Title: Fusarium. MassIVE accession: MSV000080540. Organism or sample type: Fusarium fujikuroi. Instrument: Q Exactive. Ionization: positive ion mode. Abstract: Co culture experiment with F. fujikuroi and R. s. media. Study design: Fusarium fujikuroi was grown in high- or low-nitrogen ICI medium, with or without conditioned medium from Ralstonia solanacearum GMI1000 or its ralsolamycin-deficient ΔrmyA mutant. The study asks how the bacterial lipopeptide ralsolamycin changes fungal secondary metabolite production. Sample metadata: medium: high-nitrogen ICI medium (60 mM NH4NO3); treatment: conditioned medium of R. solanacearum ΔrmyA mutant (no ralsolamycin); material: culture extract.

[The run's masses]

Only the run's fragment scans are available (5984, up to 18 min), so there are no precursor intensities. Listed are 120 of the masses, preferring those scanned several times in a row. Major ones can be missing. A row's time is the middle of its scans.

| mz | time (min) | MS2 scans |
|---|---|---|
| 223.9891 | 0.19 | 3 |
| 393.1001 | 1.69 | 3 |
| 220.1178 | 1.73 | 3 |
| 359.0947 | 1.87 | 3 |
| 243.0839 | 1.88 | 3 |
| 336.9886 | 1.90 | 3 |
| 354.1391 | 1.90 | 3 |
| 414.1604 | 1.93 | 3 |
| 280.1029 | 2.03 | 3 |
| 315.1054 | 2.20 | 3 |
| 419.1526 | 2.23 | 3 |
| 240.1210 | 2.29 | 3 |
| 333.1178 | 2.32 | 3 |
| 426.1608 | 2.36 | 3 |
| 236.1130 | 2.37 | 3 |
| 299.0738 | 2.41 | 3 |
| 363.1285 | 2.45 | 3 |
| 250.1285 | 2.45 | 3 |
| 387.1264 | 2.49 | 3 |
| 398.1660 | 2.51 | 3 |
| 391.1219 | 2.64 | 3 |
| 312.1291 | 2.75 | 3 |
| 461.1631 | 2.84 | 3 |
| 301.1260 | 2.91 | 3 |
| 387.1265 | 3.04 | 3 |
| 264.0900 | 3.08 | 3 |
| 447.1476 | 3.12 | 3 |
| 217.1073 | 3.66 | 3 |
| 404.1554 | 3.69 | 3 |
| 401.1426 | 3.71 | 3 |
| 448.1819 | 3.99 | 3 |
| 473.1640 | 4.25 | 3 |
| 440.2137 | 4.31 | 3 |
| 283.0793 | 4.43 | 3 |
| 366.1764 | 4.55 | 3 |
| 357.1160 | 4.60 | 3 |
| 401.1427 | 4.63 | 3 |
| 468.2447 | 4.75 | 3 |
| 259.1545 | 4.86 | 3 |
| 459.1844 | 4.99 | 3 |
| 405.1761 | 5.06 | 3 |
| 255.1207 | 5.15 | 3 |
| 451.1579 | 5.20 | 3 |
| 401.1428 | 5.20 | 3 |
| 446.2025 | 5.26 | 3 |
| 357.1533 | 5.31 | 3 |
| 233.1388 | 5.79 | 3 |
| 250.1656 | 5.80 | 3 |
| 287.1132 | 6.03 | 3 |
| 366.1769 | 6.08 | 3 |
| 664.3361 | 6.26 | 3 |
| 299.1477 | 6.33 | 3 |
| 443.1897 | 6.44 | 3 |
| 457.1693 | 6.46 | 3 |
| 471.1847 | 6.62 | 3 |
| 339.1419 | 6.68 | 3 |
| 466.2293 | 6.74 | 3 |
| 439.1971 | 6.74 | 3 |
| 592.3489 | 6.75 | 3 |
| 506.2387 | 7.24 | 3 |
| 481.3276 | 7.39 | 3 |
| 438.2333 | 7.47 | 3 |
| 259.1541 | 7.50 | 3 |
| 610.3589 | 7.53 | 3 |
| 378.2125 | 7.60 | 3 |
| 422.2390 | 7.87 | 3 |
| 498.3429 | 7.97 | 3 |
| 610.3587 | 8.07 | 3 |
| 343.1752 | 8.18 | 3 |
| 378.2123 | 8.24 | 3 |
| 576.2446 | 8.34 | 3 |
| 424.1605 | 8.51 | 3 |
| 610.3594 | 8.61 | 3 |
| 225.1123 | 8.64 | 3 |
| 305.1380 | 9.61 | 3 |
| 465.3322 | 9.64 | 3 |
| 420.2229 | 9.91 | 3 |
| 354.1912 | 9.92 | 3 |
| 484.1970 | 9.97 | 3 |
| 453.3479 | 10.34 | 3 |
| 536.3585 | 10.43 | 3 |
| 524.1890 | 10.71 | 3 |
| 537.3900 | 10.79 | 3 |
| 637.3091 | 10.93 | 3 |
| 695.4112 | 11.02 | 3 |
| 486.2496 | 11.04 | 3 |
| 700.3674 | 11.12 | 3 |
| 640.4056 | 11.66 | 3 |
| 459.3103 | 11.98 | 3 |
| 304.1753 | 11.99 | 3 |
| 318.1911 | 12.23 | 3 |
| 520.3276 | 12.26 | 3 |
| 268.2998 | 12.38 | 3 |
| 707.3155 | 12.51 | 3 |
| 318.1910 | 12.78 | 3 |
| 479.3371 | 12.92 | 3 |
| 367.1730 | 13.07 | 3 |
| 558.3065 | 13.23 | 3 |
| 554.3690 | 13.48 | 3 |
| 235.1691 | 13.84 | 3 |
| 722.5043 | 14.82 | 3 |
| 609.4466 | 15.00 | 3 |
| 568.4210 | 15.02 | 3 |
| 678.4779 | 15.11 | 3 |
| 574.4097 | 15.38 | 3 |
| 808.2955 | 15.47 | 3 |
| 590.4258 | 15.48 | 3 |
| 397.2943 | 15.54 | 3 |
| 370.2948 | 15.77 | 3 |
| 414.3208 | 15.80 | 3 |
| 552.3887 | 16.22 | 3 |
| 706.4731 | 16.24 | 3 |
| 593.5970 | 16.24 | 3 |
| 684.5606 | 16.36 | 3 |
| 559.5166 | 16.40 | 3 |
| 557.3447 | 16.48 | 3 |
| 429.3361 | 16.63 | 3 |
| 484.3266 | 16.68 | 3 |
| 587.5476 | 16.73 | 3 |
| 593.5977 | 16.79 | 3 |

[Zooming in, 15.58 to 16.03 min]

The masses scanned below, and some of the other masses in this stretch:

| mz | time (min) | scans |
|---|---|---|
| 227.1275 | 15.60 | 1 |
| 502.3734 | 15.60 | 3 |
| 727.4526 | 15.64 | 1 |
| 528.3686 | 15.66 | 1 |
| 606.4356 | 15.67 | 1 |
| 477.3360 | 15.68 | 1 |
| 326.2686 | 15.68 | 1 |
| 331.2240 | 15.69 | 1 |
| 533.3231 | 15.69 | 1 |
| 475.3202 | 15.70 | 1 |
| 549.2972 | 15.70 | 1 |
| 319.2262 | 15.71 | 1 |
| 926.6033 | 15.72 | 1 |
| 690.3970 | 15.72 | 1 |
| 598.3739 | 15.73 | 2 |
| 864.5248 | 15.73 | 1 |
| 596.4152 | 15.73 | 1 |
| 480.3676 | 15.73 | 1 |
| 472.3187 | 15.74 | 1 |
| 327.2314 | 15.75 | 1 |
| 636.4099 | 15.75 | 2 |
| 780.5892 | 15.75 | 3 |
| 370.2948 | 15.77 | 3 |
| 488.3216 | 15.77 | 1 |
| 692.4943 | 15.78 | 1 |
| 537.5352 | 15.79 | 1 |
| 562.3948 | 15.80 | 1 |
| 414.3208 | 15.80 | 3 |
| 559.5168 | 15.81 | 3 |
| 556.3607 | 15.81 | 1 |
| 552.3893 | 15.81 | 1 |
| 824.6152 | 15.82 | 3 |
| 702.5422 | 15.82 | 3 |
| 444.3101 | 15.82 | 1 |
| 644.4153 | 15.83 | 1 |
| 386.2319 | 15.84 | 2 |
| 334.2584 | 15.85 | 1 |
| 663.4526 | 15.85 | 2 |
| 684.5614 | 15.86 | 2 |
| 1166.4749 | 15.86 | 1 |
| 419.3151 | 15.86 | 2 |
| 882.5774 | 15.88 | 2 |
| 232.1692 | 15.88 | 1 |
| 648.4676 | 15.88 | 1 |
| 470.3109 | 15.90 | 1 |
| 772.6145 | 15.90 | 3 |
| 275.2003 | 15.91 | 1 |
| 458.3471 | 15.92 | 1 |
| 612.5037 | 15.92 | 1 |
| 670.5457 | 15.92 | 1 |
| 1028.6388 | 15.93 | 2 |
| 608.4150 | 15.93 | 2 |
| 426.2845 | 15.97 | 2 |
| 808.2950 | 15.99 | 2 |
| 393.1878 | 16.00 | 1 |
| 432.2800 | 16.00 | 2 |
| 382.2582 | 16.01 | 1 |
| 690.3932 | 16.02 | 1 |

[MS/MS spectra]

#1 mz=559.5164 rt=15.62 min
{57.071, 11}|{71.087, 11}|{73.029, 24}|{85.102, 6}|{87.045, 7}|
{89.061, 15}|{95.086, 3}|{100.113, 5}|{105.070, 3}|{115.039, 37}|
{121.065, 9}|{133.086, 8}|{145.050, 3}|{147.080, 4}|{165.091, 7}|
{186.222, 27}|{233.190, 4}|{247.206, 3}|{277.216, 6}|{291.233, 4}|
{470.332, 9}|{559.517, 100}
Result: Likely formula C34H68N2O2 ([M+Na]+, ion C34H68N2NaO2+). This ion alone may not settle the call.

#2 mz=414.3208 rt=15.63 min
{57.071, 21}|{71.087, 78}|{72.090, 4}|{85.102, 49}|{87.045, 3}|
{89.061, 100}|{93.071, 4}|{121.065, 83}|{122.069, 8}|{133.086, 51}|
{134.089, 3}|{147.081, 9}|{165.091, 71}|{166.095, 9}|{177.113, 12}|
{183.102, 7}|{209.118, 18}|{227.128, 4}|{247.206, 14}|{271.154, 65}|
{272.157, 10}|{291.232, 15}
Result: Tentatively nonoxynol 4, CCCCCCCCCc1ccc(OCCOCCOCCOCCO)cc1 or a related isomer (C23H40O5, [M+NH4]+).

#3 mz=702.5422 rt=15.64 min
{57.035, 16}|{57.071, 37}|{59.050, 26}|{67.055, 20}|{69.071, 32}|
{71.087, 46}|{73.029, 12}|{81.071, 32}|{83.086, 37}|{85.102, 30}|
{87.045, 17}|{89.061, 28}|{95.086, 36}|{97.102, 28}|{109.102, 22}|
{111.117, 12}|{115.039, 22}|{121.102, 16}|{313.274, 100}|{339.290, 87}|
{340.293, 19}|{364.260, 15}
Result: Ion formula C39H77NO7P+; adduct and structure open. Class: Glycerophospholipids.

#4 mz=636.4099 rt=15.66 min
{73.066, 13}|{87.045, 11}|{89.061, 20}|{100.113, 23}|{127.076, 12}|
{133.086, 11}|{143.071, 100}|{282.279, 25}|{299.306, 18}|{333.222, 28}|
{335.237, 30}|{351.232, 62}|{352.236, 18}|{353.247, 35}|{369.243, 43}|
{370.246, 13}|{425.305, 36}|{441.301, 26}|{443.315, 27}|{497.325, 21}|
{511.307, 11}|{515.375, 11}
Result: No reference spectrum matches. No confident formula. Low-mass fragments fit 100.113 C6H14N+, 89.061 C4H9O2+, 87.045 C4H7O2+, 73.066 C4H9O+.

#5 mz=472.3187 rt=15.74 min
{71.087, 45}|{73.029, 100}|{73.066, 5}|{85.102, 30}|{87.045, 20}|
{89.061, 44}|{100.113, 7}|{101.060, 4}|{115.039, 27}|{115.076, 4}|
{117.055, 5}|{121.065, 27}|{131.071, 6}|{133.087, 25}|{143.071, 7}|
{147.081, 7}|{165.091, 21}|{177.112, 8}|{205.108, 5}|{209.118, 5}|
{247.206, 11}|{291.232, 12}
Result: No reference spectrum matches. Tentative formulas, best first: C25H47NO5P+ 0.22. Low-mass fragments fit 115.039 C5H7O3+, 89.061 C4H9O2+, 85.102 C6H13+, 73.029 C3H5O2+, 71.087 C5H11+.

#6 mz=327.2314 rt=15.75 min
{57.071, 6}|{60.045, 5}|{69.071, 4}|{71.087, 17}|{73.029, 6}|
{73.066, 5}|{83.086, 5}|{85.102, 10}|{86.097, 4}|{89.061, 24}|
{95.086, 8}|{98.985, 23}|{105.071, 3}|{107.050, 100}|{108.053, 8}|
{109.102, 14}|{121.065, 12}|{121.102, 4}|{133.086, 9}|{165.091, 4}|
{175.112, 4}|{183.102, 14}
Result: Likely formula C22H30O2 ([M+H]+, ion C22H31O2+).

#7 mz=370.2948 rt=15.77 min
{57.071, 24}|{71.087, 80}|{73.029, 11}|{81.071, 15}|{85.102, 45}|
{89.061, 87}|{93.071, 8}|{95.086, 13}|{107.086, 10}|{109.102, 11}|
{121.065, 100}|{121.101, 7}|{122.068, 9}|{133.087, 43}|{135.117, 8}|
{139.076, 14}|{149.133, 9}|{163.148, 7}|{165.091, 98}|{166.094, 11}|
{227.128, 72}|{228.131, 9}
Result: Ion formula C21H40NO4+; adduct and structure open. Class: Phenol ethers.

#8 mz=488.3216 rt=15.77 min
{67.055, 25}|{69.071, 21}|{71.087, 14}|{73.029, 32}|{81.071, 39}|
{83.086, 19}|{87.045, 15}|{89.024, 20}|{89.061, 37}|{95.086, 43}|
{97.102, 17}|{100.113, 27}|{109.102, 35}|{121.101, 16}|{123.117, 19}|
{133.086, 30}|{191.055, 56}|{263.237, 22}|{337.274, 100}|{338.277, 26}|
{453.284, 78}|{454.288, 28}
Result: Ion formula C25H46NO8+; adduct and structure open.

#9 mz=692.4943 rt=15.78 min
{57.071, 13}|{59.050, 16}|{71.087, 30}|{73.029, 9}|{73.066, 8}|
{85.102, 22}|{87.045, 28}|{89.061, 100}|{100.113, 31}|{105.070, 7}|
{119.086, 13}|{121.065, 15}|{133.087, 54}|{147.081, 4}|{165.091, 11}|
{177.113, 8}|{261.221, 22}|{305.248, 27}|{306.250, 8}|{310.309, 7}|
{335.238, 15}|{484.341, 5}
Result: Best ion formula, uncertain: C36H70NO11+.

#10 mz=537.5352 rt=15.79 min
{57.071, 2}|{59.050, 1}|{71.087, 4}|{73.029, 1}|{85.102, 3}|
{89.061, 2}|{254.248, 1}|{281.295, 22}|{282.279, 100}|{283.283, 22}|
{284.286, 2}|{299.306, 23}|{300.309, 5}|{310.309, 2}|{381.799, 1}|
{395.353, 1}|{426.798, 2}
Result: Tentatively N-[2-(hexadecanoylamino)ethyl]hexadecanamide, CCCCCCCCCCCCCCCC(=O)NCCNC(=O)CCCCCCCCCCCCCCC or a related isomer (C34H68N2O2, [M+H]+). Class: Fatty Acyls.

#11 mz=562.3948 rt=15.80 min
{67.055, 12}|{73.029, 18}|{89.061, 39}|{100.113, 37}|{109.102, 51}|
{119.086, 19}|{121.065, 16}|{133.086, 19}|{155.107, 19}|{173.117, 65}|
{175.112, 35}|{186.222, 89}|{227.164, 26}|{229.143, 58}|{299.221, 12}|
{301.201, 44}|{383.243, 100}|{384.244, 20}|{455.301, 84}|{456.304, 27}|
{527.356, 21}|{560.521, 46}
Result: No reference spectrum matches. No confident formula. Low-mass fragments fit 119.086 C9H11+, 109.102 C8H13+, 100.113 C6H14N+, 89.061 C4H9O2+, 73.029 C3H5O2+.

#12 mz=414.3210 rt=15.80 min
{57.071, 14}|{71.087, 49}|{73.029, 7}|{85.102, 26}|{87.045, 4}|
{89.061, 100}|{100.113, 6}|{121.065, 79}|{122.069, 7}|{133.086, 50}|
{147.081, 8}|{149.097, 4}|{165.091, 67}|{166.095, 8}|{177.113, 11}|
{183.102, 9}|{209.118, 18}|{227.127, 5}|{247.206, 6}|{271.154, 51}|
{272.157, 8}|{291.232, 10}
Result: Ion formula C23H44NO5+; adduct and structure open.

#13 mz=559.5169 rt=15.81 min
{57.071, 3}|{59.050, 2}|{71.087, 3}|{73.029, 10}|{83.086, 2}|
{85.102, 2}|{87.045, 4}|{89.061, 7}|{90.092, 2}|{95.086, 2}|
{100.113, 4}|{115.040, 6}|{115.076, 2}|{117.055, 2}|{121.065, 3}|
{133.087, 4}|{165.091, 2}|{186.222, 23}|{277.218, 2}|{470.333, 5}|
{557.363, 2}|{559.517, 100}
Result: Tentatively N-[2-(hexadecanoylamino)ethyl]hexadecanamide, CCCCCCCCCCCCCCCC(=O)NCCNC(=O)CCCCCCCCCCCCCCC or a related isomer (C34H68N2O2, [M+Na]+). This ion alone may not settle the call.

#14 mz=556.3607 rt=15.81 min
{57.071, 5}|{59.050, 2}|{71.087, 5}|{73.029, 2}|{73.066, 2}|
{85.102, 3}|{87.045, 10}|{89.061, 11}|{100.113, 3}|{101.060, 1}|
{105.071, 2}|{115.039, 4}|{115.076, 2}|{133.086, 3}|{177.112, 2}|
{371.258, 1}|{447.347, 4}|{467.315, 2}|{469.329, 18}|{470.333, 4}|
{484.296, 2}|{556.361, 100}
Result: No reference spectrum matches. Tentative formulas, best first: C26H55NO9P+ 0.43. Low-mass fragments fit 115.039 C5H7O3+, 89.061 C4H9O2+, 87.045 C4H7O2+, 71.087 C5H11+, 57.071 C4H9+.

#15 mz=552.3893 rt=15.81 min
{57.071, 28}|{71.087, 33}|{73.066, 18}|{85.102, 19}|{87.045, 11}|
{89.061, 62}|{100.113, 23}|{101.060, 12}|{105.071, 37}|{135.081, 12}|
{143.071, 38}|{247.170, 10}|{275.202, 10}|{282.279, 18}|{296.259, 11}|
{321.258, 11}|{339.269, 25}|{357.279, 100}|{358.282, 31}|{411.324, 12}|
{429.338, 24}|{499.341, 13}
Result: Best ion formula, uncertain: C31H54NO7+.

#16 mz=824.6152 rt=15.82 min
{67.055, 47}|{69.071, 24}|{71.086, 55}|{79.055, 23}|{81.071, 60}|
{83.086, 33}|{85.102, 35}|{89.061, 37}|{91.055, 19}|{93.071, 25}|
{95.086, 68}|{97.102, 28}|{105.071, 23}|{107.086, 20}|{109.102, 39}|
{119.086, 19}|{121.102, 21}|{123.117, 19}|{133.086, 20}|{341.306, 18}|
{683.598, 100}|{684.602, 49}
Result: Ion formula C47H87NO8P+; adduct and structure open. Class: Glycerophospholipids.

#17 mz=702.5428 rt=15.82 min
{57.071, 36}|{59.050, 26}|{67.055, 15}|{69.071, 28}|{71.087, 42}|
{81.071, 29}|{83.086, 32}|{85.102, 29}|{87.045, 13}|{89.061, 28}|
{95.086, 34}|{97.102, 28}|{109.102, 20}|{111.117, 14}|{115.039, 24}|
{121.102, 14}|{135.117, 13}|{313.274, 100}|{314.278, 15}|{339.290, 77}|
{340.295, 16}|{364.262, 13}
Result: Ion formula C39H77NO7P+; adduct and structure open. Class: Glycerophospholipids.

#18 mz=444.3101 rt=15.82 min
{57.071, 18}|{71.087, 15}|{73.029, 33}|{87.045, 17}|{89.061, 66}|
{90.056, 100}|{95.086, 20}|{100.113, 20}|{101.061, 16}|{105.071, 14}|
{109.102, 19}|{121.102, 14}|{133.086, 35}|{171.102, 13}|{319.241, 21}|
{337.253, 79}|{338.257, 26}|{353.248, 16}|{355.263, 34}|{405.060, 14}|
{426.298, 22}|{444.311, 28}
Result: Ion formula C27H42NO4+; adduct and structure open.

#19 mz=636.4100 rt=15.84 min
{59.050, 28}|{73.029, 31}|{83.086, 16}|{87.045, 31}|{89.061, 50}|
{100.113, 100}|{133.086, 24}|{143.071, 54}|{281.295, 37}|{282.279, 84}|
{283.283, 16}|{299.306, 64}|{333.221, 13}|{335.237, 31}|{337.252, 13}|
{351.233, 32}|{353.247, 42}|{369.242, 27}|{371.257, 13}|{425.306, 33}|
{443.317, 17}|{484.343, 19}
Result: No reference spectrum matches. No confident formula. Low-mass fragments fit 100.113 C6H14N+, 89.061 C4H9O2+, 87.045 C4H7O2+, 73.029 C3H5O2+, 59.050 C3H7O+.

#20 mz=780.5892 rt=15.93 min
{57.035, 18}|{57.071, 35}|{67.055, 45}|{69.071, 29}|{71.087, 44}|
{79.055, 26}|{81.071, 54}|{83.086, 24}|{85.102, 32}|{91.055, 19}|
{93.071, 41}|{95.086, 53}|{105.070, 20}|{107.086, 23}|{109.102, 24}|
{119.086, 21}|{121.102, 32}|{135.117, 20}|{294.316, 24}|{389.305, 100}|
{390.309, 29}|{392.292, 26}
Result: Ion formula C45H83NO7P+; adduct and structure open. Class: Glycerophospholipids.

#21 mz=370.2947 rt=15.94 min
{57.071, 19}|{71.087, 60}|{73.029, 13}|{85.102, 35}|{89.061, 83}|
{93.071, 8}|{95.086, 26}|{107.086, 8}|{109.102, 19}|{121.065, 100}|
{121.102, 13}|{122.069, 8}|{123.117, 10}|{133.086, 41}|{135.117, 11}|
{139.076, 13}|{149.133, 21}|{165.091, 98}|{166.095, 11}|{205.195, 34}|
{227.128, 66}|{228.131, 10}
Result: Ion formula C21H40NO4+; adduct and structure open. Class: Phenol ethers.

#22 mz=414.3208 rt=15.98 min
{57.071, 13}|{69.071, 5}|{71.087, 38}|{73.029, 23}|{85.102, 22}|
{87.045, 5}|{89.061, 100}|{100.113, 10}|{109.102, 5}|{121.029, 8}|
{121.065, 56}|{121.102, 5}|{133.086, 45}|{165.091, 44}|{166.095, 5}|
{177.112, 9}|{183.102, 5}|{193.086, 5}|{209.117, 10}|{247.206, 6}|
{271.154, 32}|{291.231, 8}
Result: Ion formula C23H44NO5+; adduct and structure open.

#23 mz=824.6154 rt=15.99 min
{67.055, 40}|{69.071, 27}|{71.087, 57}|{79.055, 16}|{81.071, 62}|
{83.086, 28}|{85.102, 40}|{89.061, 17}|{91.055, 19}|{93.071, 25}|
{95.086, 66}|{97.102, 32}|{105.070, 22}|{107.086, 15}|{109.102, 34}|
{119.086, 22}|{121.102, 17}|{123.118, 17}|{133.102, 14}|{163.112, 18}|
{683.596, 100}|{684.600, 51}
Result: Ion formula C47H87NO8P+; adduct and structure open. Class: Glycerophospholipids.

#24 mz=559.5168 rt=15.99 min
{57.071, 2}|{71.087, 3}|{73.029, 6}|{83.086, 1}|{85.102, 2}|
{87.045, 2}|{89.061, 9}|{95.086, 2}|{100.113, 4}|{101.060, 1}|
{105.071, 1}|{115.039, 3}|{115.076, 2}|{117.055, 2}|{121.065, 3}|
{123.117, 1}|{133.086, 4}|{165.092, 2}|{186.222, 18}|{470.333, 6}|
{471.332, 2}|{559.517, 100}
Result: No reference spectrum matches. No confident formula. Low-mass fragments fit 115.039 C5H7O3+, 100.113 C6H14N+, 89.061 C4H9O2+, 73.029 C3H5O2+, 71.087 C5H11+.

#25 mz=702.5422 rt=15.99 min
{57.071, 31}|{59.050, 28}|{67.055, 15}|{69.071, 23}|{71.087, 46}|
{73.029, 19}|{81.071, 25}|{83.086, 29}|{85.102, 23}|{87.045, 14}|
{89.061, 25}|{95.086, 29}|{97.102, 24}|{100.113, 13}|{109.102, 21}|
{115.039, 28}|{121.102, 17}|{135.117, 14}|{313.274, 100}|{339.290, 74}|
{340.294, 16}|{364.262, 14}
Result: Ion formula C39H77NO7P+; adduct and structure open. Class: Glycerophospholipids.

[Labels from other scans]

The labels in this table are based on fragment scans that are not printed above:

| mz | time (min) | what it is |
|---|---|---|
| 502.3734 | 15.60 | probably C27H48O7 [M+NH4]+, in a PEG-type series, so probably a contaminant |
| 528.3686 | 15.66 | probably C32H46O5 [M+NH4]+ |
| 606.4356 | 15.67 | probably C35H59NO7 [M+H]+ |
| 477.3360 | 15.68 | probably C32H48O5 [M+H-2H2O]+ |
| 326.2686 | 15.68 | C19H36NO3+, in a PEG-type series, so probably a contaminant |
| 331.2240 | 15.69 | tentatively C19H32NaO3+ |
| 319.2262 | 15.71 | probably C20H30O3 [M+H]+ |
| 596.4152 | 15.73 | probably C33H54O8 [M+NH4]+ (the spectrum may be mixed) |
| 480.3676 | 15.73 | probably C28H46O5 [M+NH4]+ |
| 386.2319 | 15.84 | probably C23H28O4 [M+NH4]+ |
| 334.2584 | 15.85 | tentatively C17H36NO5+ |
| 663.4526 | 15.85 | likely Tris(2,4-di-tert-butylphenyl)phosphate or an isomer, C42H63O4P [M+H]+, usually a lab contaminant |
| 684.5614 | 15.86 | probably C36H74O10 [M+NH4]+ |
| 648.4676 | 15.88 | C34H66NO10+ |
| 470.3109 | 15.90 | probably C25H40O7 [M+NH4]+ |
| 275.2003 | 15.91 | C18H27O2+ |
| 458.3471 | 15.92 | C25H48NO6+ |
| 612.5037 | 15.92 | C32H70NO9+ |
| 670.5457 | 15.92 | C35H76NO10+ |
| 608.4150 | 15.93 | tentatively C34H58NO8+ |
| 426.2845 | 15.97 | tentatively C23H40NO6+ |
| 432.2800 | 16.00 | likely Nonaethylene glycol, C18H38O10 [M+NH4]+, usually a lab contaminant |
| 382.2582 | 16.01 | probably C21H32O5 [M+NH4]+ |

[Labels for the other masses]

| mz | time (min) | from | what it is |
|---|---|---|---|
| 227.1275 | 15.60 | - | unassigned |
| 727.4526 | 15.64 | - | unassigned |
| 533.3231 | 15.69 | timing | probably [M+Na]+ of the molecule that gives 528.3686 (C32H46O5) |
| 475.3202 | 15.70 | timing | probably [M+H-2H2O]+ of the molecule that gives 528.3686 (C32H46O5) |
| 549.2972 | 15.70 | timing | probably [M+K]+ of the molecule that gives 528.3686 (C32H46O5) |
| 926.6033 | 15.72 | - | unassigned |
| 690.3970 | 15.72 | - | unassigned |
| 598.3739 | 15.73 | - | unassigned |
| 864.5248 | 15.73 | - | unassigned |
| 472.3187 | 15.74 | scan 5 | unassigned |
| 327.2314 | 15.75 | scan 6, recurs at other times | probably C22H30O2 [M+H]+ (perhaps background, or a peak's tail) |
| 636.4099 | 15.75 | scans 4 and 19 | unassigned |
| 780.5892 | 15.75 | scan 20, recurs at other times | C45H83NO7P+ (perhaps background, or a peak's tail) |
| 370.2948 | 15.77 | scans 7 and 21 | C21H40NO4+, in a PEG-type series, so probably a contaminant |
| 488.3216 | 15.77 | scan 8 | C25H46NO8+ |
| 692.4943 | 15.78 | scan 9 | tentatively C36H70NO11+ |
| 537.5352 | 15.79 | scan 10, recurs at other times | tentatively N-[2-(hexadecanoylamino)ethyl]hexadecanamide or an isomer, C34H68N2O2 [M+H]+, usually a lab contaminant (perhaps background, or a peak's tail) |
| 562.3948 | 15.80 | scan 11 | unassigned |
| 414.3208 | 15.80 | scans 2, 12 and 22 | tentatively nonoxynol 4 or an isomer, C23H40O5 [M+NH4]+, usually a lab contaminant |
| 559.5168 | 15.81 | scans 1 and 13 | tentatively N-[2-(hexadecanoylamino)ethyl]hexadecanamide or an isomer, C34H68N2O2 [M+Na]+, usually a lab contaminant |
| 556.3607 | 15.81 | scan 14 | unassigned |
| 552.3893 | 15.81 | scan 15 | tentatively C31H54NO7+ |
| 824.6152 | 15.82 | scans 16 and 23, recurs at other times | C47H87NO8P+ (perhaps background, or a peak's tail) |
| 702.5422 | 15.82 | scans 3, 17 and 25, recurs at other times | C39H77NO7P+ (perhaps background, or a peak's tail) |
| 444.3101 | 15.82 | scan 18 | C27H42NO4+ |
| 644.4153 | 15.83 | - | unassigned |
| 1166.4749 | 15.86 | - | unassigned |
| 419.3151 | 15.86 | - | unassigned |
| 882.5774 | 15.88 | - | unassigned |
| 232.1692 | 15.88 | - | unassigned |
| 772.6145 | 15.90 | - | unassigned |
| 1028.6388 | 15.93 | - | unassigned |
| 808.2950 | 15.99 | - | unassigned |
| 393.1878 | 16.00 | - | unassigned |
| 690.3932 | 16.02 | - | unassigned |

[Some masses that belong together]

- At 15.66 min, 4 masses probably come from one molecule, C32H46O5: 528.3686 [M+NH4]+, 533.3231 [M+Na]+, 549.2972 [M+K]+ and 475.3202 [M+H-2H2O]+.